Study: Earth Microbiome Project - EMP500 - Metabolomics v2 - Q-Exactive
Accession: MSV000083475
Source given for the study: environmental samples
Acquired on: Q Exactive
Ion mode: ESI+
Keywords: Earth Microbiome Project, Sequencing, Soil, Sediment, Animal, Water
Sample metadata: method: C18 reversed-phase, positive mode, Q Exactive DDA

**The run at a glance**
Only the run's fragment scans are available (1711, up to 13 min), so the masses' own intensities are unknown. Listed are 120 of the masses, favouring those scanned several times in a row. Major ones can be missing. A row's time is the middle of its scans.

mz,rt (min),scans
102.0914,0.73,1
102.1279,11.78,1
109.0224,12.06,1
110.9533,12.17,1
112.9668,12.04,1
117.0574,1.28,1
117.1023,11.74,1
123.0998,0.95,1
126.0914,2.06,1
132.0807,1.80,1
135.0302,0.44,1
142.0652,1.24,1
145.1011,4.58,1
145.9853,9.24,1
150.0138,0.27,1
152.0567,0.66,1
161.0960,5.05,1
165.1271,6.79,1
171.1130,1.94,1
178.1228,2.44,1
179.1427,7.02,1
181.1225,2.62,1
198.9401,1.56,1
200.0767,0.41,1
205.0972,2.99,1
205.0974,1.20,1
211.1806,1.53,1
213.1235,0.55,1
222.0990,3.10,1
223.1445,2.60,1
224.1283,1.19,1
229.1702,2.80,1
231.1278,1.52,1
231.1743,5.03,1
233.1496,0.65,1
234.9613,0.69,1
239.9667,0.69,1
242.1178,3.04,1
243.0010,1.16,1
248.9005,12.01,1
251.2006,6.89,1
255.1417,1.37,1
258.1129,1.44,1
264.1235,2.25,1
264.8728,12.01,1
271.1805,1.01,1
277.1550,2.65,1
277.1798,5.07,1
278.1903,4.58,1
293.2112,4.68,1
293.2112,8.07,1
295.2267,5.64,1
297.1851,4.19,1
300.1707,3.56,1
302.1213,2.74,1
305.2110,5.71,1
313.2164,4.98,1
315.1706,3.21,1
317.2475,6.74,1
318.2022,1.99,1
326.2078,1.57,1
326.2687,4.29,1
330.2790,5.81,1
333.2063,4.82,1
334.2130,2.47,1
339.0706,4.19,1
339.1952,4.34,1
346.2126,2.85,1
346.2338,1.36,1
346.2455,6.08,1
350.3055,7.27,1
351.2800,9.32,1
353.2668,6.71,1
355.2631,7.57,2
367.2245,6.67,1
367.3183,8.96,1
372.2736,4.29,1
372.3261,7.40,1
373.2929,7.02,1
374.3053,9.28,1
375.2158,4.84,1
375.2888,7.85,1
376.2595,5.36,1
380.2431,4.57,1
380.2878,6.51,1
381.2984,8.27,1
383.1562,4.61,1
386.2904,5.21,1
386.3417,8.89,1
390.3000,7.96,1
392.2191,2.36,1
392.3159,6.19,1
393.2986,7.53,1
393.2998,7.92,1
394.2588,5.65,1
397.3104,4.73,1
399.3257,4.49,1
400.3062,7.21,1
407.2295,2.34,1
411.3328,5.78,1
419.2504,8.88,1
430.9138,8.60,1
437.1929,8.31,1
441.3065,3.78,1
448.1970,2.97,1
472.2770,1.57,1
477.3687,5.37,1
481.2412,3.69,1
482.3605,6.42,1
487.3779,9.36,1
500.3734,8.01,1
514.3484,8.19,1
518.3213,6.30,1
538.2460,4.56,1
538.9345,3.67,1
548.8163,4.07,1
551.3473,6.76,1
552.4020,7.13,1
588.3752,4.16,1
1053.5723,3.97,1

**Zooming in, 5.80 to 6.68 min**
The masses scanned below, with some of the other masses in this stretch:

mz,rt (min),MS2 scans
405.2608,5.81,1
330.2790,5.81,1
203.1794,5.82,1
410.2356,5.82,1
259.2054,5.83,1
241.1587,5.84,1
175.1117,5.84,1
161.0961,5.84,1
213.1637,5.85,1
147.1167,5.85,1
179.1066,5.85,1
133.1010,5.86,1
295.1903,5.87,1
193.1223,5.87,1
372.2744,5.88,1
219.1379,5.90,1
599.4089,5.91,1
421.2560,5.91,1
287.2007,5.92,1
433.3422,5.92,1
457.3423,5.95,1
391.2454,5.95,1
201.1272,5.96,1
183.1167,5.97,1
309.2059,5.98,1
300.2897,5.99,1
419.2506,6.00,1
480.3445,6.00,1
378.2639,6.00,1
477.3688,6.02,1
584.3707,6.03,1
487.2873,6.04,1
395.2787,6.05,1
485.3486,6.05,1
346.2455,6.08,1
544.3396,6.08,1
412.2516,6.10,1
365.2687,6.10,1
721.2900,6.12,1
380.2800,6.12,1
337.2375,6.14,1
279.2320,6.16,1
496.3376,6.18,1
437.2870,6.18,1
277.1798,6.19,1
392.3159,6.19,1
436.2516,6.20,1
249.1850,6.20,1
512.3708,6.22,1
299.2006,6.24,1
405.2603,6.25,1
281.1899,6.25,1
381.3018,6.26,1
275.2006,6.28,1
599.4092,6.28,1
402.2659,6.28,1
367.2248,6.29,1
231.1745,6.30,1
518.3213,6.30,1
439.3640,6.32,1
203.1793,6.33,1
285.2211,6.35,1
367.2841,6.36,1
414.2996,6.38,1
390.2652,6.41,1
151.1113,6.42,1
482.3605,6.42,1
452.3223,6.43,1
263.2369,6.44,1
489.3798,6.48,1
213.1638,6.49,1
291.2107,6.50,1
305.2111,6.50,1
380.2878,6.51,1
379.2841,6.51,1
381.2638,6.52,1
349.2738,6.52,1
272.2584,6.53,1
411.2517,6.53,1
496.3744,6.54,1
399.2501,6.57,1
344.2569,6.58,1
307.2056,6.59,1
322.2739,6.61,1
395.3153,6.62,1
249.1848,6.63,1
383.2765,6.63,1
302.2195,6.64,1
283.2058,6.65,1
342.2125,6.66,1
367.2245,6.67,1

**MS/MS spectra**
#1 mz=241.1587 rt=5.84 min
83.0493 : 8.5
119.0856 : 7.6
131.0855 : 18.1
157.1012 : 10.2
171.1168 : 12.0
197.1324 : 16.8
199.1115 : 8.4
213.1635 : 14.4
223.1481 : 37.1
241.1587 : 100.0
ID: Composition C17H21O+; not identified further.
Annotated peaks: 83.0493 C5H7O+; 119.0856 C9H11+; 131.0855 C10H11+; 157.1012 C12H13+ loss of C5H8O; 171.1168 C13H15+ loss of C4H6O; 197.1324 C15H17+ loss of C2H4O; 199.1115 C14H15O+ loss of C3H6; 213.1635 C16H21+ loss of CO; 223.1481 C17H19+ loss of H2O; 241.1587 C17H21O+ (precursor)

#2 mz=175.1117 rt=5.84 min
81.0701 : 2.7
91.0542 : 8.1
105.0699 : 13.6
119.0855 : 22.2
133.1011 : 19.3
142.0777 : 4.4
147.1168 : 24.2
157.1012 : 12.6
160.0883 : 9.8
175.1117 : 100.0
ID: Composition C12H15O+; not identified further.
Annotated peaks: 81.0701 C6H9+ loss of C6H6O; 91.0542 C7H7+ loss of C5H8O; 105.0699 C8H9+ loss of C4H6O; 119.0855 C9H11+ loss of C3H4O; 133.1011 C10H13+ loss of C2H2O; 142.0777 C11H10+•; 147.1168 C11H15+ loss of CO; 157.1012 C12H13+ loss of H2O; 160.0883 C11H12O+•; 175.1117 C12H15O+ (precursor)

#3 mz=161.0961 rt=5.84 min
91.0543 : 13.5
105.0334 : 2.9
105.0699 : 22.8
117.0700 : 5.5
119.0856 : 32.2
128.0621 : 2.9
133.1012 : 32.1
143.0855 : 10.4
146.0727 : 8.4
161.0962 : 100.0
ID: Composition C11H13O+; not identified further.
Annotated peaks: 91.0543 C7H7+ loss of C4H6O; 105.0334 C7H5O+ loss of C4H8; 105.0699 C8H9+ loss of C3H4O; 117.0700 C9H9+ loss of C2H4O; 119.0856 C9H11+ loss of C2H2O; 133.1012 C10H13+ loss of CO; 143.0855 C11H11+ loss of H2O; 146.0727 C10H10O+•; 161.0962 C11H13O+ (precursor)

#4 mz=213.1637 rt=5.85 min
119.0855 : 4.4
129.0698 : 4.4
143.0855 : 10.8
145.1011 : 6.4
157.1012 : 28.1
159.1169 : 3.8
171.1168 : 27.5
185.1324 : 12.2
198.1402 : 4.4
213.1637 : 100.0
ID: Composition C16H21+; not identified further.
Annotated peaks: 119.0855 C9H11+ loss of C7H10; 129.0698 C10H9+ loss of C6H12; 143.0855 C11H11+ loss of C5H10; 145.1011 C11H13+ loss of C5H8; 157.1012 C12H13+ loss of C4H8; 159.1169 C12H15+ loss of C4H6; 171.1168 C13H15+ loss of C3H6; 185.1324 C14H17+ loss of C2H4; 198.1402 C15H18+•; 213.1637 C16H21+ (precursor)

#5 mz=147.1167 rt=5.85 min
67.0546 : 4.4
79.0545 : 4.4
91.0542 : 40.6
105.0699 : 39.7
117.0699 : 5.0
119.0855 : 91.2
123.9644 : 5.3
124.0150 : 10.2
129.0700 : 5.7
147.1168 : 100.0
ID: Composition C11H15+; not identified further.
Annotated peaks: 67.0546 C5H7+ loss of C6H8; 79.0545 C6H7+ loss of C5H8; 91.0542 C7H7+ loss of C4H8; 105.0699 C8H9+ loss of C3H6; 117.0699 C9H9+ loss of C2H6; 119.0855 C9H11+ loss of C2H4; 147.1168 C11H15+ (precursor)

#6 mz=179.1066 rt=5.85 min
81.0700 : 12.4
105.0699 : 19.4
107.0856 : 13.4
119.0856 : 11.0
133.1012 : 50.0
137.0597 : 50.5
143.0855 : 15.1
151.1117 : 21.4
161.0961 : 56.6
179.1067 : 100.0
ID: Ion C11H15O2+, likely [M+H]+ of C11H14O2; structure open.
Annotated peaks: 81.0700 C6H9+ loss of C5H6O2; 105.0699 C8H9+ loss of C3H6O2; 107.0856 C8H11+ loss of C3H4O2; 119.0856 C9H11+ loss of C2H4O2; 133.1012 C10H13+ loss of CH2O2; 137.0597 C8H9O2+ loss of C3H6; 143.0855 C11H11+ loss of 2 H2O; 151.1117 C10H15O+ loss of CO; 161.0961 C11H13O+ loss of H2O; 179.1067 C11H15O2+ (precursor)

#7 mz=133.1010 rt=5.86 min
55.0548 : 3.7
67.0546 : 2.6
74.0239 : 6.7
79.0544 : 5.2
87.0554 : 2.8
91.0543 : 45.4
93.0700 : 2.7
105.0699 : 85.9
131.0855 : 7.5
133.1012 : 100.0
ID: Composition C10H13+; not identified further.
Annotated peaks: 55.0548 C4H7+ loss of C6H6; 79.0544 C6H7+ loss of C4H6; 91.0543 C7H7+ loss of C3H6; 105.0699 C8H9+ loss of C2H4; 133.1012 C10H13+ (precursor)

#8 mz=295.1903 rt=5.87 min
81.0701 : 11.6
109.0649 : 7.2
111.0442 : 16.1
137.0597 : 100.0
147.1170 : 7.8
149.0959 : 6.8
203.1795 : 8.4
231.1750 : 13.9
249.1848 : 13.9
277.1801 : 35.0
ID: Ion C17H27O4+, likely [M+H]+ of C17H26O4; structure open.
Annotated peaks: 81.0701 C6H9+; 109.0649 C7H9O+; 111.0442 C6H7O2+; 137.0597 C8H9O2+; 147.1170 C11H15+; 149.0959 C10H13O+; 203.1795 C15H23+ loss of C2H4O4; 231.1750 C16H23O+ loss of CH2O2 + H2O; 249.1848 C16H25O2+ loss of CH2O2; 277.1801 C17H25O3+ loss of H2O

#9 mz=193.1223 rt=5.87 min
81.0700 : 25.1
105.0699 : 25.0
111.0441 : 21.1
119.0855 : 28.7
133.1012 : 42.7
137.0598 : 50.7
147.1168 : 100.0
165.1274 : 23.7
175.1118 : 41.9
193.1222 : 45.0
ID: Ion C12H17O2+, likely [M+H]+ of C12H16O2; structure open.
Annotated peaks: 81.0700 C6H9+; 105.0699 C8H9+ loss of C4H8O2; 111.0441 C6H7O2+ loss of C6H10; 119.0855 C9H11+ loss of C3H6O2; 133.1012 C10H13+ loss of C2H4O2; 137.0598 C8H9O2+ loss of C4H8; 147.1168 C11H15+ loss of CH2O2; 165.1274 C11H17O+ loss of CO; 175.1118 C12H15O+ loss of H2O; 193.1222 C12H17O2+ (precursor)

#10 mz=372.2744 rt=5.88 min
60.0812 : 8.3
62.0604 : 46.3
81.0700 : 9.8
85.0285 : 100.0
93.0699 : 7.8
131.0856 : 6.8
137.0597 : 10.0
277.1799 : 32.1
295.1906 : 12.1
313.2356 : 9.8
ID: Level 3: CAR 13:1;O | C20H37NO5 | [M+H]+. The places of the oxygens and of any double bond are not determined.
Annotated peaks: 60.0812 C3H10N+; 62.0604 C2H8NO+; 81.0700 C6H9+; 85.0285 C4H5O2+; 93.0699 C7H9+; 131.0856 C10H11+; 137.0597 C8H9O2+; 277.1799 C17H25O3+; 295.1906 C17H27O4+

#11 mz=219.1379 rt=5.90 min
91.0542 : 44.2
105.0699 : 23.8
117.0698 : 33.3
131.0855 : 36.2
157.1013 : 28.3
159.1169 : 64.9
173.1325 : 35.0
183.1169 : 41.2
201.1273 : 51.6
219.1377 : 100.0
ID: Composition C14H19O2+; not identified further.
Annotated peaks: 91.0542 C7H7+; 105.0699 C8H9+; 117.0698 C9H9+; 131.0855 C10H11+ loss of C4H8O2; 157.1013 C12H13+ loss of C2H6O2; 159.1169 C12H15+ loss of C2H4O2; 173.1325 C13H17+ loss of CH2O2; 183.1169 C14H15+ loss of 2 H2O; 201.1273 C14H17O+ loss of H2O; 219.1377 C14H19O2+ (precursor)

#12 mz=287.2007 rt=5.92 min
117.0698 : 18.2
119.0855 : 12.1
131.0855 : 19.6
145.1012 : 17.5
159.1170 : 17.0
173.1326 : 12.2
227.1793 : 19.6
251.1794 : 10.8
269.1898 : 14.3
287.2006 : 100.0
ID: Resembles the [M+H-H2O]+ spectrum of FA 20:5;O (m/z 301.2162); the precursor differs by -CH2. Ion formula C19H27O2+. The link is tentative.
Annotated peaks: 117.0698 C9H9+; 119.0855 C9H11+; 131.0855 C10H11+; 145.1012 C11H13+; 159.1170 C12H15+; 173.1326 C13H17+; 227.1793 C17H23+ loss of C2H4O2; 251.1794 C19H23+ loss of 2 H2O; 269.1898 C19H25O+ loss of H2O; 287.2006 C19H27O2+ (precursor)

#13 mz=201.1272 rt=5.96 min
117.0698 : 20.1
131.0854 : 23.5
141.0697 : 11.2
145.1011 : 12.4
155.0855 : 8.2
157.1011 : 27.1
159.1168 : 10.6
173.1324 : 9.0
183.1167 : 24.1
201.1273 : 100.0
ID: Composition C14H17O+; not identified further.
Annotated peaks: 117.0698 C9H9+ loss of C5H8O; 131.0854 C10H11+ loss of C4H6O; 141.0697 C11H9+ loss of C3H8O; 145.1011 C11H13+ loss of C3H4O; 155.0855 C12H11+ loss of C2H6O; 157.1011 C12H13+ loss of C2H4O; 159.1168 C12H15+ loss of C2H2O; 173.1324 C13H17+ loss of CO; 183.1167 C14H15+ loss of H2O; 201.1273 C14H17O+ (precursor)

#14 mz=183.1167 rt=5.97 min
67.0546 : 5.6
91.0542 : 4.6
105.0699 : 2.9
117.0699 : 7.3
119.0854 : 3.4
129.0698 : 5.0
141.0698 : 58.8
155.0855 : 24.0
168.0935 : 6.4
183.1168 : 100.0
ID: Composition C14H15+; not identified further.
Annotated peaks: 67.0546 C5H7+; 91.0542 C7H7+ loss of C7H8; 105.0699 C8H9+ loss of C6H6; 117.0699 C9H9+ loss of C5H6; 119.0854 C9H11+ loss of C5H4; 129.0698 C10H9+ loss of C4H6; 141.0698 C11H9+ loss of C3H6; 155.0855 C12H11+ loss of C2H4; 168.0935 C13H12+•; 183.1168 C14H15+ (precursor)

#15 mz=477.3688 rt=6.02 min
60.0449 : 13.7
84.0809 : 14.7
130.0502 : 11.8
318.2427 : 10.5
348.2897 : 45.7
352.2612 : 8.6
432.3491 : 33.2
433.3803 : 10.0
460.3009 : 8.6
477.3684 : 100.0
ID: Best ion formula, uncertain: C28H49N2O4+.
Annotated peaks: 60.0449 C2H6NO+; 84.0809 C5H10N+; 130.0502 C5H8NO3+; 318.2427 C20H32NO2+; 348.2897 C22H38NO2+; 352.2612 C21H36O4+•; 477.3684 C28H49N2O4+ (precursor)

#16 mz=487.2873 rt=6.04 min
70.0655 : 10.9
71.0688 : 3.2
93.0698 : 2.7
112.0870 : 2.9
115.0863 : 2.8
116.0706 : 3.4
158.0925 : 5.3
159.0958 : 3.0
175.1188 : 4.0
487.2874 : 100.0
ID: Fragments with one fitting formula: 158.0925 C6H12N3O2+, 116.0706 C5H10NO2+, 115.0863 C5H11N2O+, 112.0870 C5H10N3+, 93.0698 C7H9+, 70.0655 C4H8N+. Often a marker: 70.0655 (proline immonium); isomers are possible. Ranked ion formulas (unconfirmed): C21H39N6O7+ 0.18.

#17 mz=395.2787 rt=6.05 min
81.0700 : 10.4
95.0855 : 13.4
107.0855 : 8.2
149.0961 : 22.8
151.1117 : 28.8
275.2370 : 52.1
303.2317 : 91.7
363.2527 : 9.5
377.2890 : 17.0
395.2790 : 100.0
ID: Ion C23H39O5+, likely [M+H]+ of C23H38O5; structure open.
Annotated peaks: 81.0700 C6H9+; 95.0855 C7H11+; 107.0855 C8H11+; 149.0961 C10H13O+; 151.1117 C10H15O+; 275.2370 C19H31O+; 303.2317 C20H31O2+ loss of C3H8O3; 363.2527 C22H35O4+ loss of CH4O; 395.2790 C23H39O5+ (precursor)

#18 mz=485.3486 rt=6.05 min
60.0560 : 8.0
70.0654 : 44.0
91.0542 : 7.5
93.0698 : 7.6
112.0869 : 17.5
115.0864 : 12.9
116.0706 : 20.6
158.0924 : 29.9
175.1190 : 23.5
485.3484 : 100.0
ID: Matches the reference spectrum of FA 22:6 amide of arginine: C28H44N4O3, ion [M+H]+. Double-bond position and branching are not determined. Compound class: N-acyl amide.
Annotated peaks: 70.0654 C4H8N+; 91.0542 C7H7+; 93.0698 C7H9+; 112.0869 C5H10N3+; 115.0864 C5H11N2O+; 116.0706 C5H10NO2+; 158.0924 C6H12N3O2+; 175.1190 C6H15N4O2+; 485.3484 C28H45N4O3+ (precursor)

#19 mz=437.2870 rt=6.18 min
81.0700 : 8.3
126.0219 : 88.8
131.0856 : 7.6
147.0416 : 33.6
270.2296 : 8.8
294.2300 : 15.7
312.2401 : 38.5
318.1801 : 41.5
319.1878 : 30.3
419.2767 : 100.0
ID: Losses from the precursor: H2O to 419.2767. Fragments with one fitting formula: 131.0856 C10H11+, 81.0700 C6H9+.

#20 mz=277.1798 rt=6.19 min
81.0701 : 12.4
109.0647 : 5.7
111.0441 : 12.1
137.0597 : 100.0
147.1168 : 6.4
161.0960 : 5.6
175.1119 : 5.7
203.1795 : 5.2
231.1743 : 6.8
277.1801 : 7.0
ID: Composition C17H25O3+; not identified further.
Annotated peaks: 81.0701 C6H9+; 109.0647 C7H9O+; 111.0441 C6H7O2+; 137.0597 C8H9O2+; 147.1168 C11H15+; 161.0960 C11H13O+; 175.1119 C12H15O+; 203.1795 C15H23+ loss of C2H2O3; 231.1743 C16H23O+ loss of CH2O2; 277.1801 C17H25O3+ (precursor)

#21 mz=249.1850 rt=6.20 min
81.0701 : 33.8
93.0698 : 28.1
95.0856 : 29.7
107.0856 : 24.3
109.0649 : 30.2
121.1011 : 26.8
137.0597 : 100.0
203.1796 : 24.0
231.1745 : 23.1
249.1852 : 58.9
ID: Composition C16H25O2+; not identified further.
Annotated peaks: 81.0701 C6H9+; 93.0698 C7H9+; 95.0856 C7H11+; 107.0856 C8H11+; 109.0649 C7H9O+; 121.1011 C9H13+; 137.0597 C8H9O2+; 203.1796 C15H23+ loss of CH2O2; 231.1745 C16H23O+ loss of H2O; 249.1852 C16H25O2+ (precursor)

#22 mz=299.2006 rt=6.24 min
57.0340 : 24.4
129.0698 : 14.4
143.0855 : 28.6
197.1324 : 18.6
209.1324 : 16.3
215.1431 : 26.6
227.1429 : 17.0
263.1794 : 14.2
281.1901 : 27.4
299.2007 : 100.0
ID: Composition C20H27O2+; not identified further.
Annotated peaks: 57.0340 C3H5O+; 129.0698 C10H9+; 143.0855 C11H11+; 197.1324 C15H17+; 209.1324 C16H17+ loss of C4H10O2; 215.1431 C15H19O+ loss of C5H8O; 227.1429 C16H19O+ loss of C4H8O; 263.1794 C20H23+ loss of 2 H2O; 281.1901 C20H25O+ loss of H2O; 299.2007 C20H27O2+ (precursor)

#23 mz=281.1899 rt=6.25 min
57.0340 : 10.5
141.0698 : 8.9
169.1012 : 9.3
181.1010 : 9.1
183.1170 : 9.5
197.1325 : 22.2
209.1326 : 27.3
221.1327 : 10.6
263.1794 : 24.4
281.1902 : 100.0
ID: Composition C20H25O+; not identified further.
Annotated peaks: 57.0340 C3H5O+; 141.0698 C11H9+; 169.1012 C13H13+; 181.1010 C14H13+; 183.1170 C14H15+ loss of C6H10O; 197.1325 C15H17+ loss of C5H8O; 209.1326 C16H17+ loss of C4H8O; 221.1327 C17H17+ loss of C3H8O; 263.1794 C20H23+ loss of H2O; 281.1902 C20H25O+ (precursor)

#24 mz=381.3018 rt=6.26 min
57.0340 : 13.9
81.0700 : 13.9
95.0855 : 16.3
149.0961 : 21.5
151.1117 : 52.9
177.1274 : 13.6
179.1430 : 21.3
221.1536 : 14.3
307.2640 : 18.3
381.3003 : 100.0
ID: Best ion formula, uncertain: C23H41O4+.
Annotated peaks: 57.0340 C3H5O+; 81.0700 C6H9+; 95.0855 C7H11+; 149.0961 C10H13O+; 151.1117 C10H15O+; 177.1274 C12H17O+; 179.1430 C12H19O+; 221.1536 C14H21O2+; 307.2640 C20H35O2+ loss of C3H6O2; 381.3003 C23H41O4+ (precursor)

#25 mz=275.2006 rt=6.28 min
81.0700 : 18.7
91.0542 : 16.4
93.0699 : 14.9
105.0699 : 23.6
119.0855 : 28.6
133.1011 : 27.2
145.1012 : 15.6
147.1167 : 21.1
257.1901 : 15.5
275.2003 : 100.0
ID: Composition C18H27O2+; not identified further. Class: Fatty Acyls.
Annotated peaks: 81.0700 C6H9+; 91.0542 C7H7+; 93.0699 C7H9+; 105.0699 C8H9+; 119.0855 C9H11+; 133.1011 C10H13+; 145.1012 C11H13+; 147.1167 C11H15+; 257.1901 C18H25O+ loss of H2O; 275.2003 C18H27O2+ (precursor)

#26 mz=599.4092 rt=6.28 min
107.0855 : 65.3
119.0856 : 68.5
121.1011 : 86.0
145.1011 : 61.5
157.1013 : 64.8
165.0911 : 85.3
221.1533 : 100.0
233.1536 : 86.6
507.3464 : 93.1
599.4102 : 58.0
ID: Composition C40H55O4+; not identified further. Class: Prenol lipids.
Annotated peaks: 107.0855 C8H11+; 119.0856 C9H11+; 121.1011 C9H13+; 145.1011 C11H13+; 157.1013 C12H13+; 165.0911 C10H13O2+; 221.1533 C14H21O2+; 233.1536 C15H21O2+; 507.3464 C33H47O4+ loss of C7H8; 599.4102 C40H55O4+ (precursor)

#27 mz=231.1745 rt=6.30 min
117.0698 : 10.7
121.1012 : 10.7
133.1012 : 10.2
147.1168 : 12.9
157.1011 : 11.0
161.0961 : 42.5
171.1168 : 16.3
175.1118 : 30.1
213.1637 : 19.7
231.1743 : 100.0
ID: Composition C16H23O+; not identified further.
Annotated peaks: 117.0698 C9H9+; 121.1012 C9H13+; 133.1012 C10H13+ loss of C6H10O; 147.1168 C11H15+ loss of C5H8O; 157.1011 C12H13+ loss of C4H10O; 161.0961 C11H13O+ loss of C5H10; 171.1168 C13H15+ loss of C3H8O; 175.1118 C12H15O+ loss of C4H8; 213.1637 C16H21+ loss of H2O; 231.1743 C16H23O+ (precursor)

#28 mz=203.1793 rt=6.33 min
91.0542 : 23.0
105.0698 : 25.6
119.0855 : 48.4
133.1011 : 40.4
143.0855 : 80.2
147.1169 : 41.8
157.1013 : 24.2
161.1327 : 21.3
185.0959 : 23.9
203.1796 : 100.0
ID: Composition C15H23+; not identified further.
Annotated peaks: 91.0542 C7H7+; 105.0698 C8H9+ loss of C7H14; 119.0855 C9H11+ loss of C6H12; 133.1011 C10H13+ loss of C5H10; 147.1169 C11H15+ loss of C4H8; 161.1327 C12H17+ loss of C3H6; 203.1796 C15H23+ (precursor)

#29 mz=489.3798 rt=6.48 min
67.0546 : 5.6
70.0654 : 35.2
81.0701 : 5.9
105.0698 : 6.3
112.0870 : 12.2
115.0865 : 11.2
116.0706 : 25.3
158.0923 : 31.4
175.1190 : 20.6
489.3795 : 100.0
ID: Ion C28H49N4O3+, likely [M+H]+ of C28H48N4O3; structure open. Class: Carboxylic acids and derivatives.
Annotated peaks: 67.0546 C5H7+; 70.0654 C4H8N+; 81.0701 C6H9+; 105.0698 C8H9+; 112.0870 C5H10N3+; 115.0865 C5H11N2O+; 116.0706 C5H10NO2+; 158.0923 C6H12N3O2+; 175.1190 C6H15N4O2+; 489.3795 C28H49N4O3+ (precursor)

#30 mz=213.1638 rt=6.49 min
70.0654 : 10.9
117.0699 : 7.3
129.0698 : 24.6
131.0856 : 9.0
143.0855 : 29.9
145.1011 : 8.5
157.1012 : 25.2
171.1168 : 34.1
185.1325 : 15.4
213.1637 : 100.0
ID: Losses from the precursor: C2H4 to 185.1325, C3H6 to 171.1168, C4H8 to 157.1012, C5H8 to 145.1011. Fragments with one fitting formula: 171.1168 C13H15+, 157.1012 C12H13+, 145.1011 C11H13+, 143.0855 C11H11+, 131.0856 C10H11+, 129.0698 C10H9+, 117.0699 C9H9+.

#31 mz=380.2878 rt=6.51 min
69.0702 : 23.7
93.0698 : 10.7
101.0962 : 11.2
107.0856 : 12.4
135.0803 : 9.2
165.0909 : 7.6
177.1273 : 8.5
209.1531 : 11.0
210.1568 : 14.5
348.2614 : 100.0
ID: Composition C23H39O4+; not identified further. What was isolated is the M+1 isotope of that ion.

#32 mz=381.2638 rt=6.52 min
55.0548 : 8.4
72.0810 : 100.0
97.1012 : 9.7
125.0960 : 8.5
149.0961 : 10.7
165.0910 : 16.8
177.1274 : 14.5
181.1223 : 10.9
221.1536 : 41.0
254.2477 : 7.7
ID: Best ion formula, uncertain: C22H37O5+. A better scan would help confirm this.

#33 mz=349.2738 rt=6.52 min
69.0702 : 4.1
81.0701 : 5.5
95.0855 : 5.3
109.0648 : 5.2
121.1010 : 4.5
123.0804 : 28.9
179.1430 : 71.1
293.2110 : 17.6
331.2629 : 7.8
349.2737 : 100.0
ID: Ion C22H37O3+, likely [M+H]+ of C22H36O3; structure open.
Annotated peaks: 69.0702 C5H9+; 81.0701 C6H9+; 95.0855 C7H11+; 109.0648 C7H9O+; 121.1010 C9H13+; 123.0804 C8H11O+; 179.1430 C12H19O+; 293.2110 C18H29O3+ loss of C4H8; 331.2629 C22H35O2+ loss of H2O; 349.2737 C22H37O3+ (precursor)
Possible structures for C22H36O3 [M+H]+ (probability): 12,15-Epoxy-13,14-dimethyleicosa-10,12,14-trienoic acid, CCCCCc1oc(C=CCCCCCCCCC(=O)O)c(C)c1C (38%); not listed (62%)

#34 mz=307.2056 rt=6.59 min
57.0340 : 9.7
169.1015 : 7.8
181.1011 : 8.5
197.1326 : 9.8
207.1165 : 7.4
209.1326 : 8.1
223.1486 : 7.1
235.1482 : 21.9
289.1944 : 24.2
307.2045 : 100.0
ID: Composition C22H27O+; not identified further.
Annotated peaks: 57.0340 C3H5O+; 169.1015 C13H13+; 181.1011 C14H13+; 197.1326 C15H17+; 207.1165 C16H15+; 209.1326 C16H17+ loss of C6H10O; 223.1486 C17H19+ loss of C5H8O; 235.1482 C18H19+ loss of C4H8O; 289.1944 C22H25+ loss of H2O; 307.2045 C22H27O+ (precursor)

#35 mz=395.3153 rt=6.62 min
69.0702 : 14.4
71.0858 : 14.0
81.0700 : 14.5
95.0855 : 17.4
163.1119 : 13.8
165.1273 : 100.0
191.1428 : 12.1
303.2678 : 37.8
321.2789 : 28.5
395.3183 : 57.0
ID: Ranked ion formulas (unconfirmed): C24H43O4+ 0.87. If C24H43O4+: assigned product ions: 321.2789 C21H37O2+, 303.2678 C21H35O+, 191.1428 C13H19O+, 165.1273 C11H17O+, 163.1119 C11H15O+, 95.0855 C7H11+, 81.0700 C6H9+, 71.0858 C5H11+, 69.0702 C5H9+. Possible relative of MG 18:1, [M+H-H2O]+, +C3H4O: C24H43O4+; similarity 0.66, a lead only.

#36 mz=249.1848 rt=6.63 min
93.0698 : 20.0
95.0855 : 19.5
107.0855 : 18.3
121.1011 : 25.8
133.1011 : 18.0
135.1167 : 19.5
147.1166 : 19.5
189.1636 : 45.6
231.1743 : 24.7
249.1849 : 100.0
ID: Composition C16H25O2+; not identified further.
Annotated peaks: 93.0698 C7H9+; 95.0855 C7H11+; 107.0855 C8H11+; 121.1011 C9H13+; 133.1011 C10H13+; 135.1167 C10H15+; 147.1166 C11H15+; 189.1636 C14H21+ loss of C2H4O2; 231.1743 C16H23O+ loss of H2O; 249.1849 C16H25O2+ (precursor)

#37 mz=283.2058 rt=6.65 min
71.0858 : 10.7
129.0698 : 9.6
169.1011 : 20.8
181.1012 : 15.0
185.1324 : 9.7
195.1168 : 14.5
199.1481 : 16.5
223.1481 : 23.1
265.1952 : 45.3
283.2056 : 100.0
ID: Composition C20H27O+; not identified further.
Annotated peaks: 71.0858 C5H11+; 129.0698 C10H9+; 169.1011 C13H13+; 181.1012 C14H13+; 185.1324 C14H17+ loss of C6H10O; 195.1168 C15H15+ loss of C5H12O; 199.1481 C15H19+ loss of C5H8O; 223.1481 C17H19+ loss of C3H8O; 265.1952 C20H25+ loss of H2O; 283.2056 C20H27O+ (precursor)
Possible structures for C20H28O2 [M+H-H2O]+ (probability): CC(C)c1ccc2c(c1)CC(O)C1C(C)(C=O)CCCC21C (8%); C=C1C2CC(O)c3cc(C(C)C)ccc3C2(C)CCC1(C)O (5%); not listed (87%)

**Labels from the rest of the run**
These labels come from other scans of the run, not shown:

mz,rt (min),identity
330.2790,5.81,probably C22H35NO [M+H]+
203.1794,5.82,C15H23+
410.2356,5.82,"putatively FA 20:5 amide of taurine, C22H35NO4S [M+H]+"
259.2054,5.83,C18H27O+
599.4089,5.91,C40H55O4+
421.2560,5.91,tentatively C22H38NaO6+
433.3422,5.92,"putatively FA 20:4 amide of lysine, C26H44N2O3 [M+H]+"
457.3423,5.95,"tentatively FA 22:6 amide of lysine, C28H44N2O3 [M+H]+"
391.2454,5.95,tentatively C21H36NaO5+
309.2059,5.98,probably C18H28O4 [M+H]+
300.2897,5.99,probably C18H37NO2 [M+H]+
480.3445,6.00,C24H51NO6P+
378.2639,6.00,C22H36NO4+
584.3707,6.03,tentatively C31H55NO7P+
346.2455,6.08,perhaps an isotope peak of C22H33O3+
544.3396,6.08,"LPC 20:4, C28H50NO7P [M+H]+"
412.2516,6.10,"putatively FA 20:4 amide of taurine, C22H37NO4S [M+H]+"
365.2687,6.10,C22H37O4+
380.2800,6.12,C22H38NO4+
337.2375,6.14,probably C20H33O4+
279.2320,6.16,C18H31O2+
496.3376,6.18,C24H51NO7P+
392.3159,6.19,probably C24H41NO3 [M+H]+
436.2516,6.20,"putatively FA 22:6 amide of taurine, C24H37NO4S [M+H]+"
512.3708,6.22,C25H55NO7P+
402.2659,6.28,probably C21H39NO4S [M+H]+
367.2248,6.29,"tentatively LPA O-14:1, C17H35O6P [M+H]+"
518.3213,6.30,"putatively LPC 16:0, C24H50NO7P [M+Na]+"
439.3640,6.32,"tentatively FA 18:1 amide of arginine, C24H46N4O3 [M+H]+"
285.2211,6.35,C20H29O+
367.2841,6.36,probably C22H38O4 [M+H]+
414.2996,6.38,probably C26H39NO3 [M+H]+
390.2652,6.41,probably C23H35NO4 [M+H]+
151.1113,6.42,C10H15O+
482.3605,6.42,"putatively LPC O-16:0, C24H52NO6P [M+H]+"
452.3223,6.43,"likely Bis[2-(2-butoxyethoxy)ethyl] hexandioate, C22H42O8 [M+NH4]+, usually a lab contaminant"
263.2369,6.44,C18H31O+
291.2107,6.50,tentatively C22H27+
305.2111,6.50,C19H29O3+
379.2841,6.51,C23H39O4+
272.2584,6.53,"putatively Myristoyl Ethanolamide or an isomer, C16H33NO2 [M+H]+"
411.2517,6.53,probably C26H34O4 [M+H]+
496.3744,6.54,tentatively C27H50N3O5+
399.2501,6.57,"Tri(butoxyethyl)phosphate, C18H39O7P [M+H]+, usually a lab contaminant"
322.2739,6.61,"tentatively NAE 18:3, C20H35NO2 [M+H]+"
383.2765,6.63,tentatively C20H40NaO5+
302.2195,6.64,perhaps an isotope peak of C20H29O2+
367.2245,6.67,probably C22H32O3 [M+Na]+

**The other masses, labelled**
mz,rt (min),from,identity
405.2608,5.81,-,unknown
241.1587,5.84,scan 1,C17H21O+
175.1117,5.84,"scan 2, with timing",probably [M+H-H2O]+ of the molecule that gives 193.1223 (C12H16O2)
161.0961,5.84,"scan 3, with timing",probably [M+H-H2O]+ of the molecule that gives 179.1066 (C11H14O2)
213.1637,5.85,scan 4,C16H21+
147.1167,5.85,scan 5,C11H15+
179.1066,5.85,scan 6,probably C11H14O2 [M+H]+
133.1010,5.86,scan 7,C10H13+
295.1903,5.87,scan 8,probably C17H26O4 [M+H]+
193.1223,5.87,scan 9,probably C12H16O2 [M+H]+
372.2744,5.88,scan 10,"CAR 13:1;O, C20H37NO5 [M+H]+"
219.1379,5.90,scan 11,C14H19O2+
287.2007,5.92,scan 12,C19H27O2+
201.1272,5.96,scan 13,C14H17O+
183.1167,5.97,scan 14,C14H15+
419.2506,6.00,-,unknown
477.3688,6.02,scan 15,tentatively C28H49N2O4+
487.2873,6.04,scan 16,unknown
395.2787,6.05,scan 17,probably C23H38O5 [M+H]+
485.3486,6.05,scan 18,"putatively FA 22:6 amide of arginine, C28H44N4O3 [M+H]+"
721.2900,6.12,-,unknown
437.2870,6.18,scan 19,unknown
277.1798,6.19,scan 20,C17H25O3+
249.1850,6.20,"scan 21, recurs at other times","C16H25O2+ (perhaps background, or a peak's tail)"
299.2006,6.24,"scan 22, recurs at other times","C20H27O2+ (perhaps background, or a peak's tail)"
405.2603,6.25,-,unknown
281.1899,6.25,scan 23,C20H25O+
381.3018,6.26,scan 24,tentatively C23H41O4+
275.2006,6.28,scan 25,C18H27O2+
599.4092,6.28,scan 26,C40H55O4+
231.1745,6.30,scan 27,C16H23O+
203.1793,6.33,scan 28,C15H23+
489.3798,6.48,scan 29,probably C28H48N4O3 [M+H]+
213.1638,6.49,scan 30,unknown
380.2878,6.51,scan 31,perhaps an isotope peak of C23H39O4+
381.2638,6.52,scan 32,tentatively C22H37O5+
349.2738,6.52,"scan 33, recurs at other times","probably C22H36O3 [M+H]+ (perhaps background, or a peak's tail)"
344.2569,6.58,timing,probably [M+Na]+ of the molecule that gives 322.2739 (tentatively NAE 18:3)
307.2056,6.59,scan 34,C22H27O+
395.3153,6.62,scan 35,unknown
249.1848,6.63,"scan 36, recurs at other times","C16H25O2+ (perhaps background, or a peak's tail)"
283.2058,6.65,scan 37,C20H27O+
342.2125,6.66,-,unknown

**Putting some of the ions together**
- At 5.85 min, 2 masses probably come from one molecule, C11H14O2: 179.1066 [M+H]+ and 161.0961 [M+H-H2O]+.
- At 5.87 min, 2 masses probably come from one molecule, C12H16O2: 193.1223 [M+H]+ and 175.1117 [M+H-H2O]+.
- At 6.61 min, 2 masses probably come from one molecule, tentatively NAE 18:3 (C20H35NO2): 322.2739 [M+H]+ and 344.2569 [M+Na]+.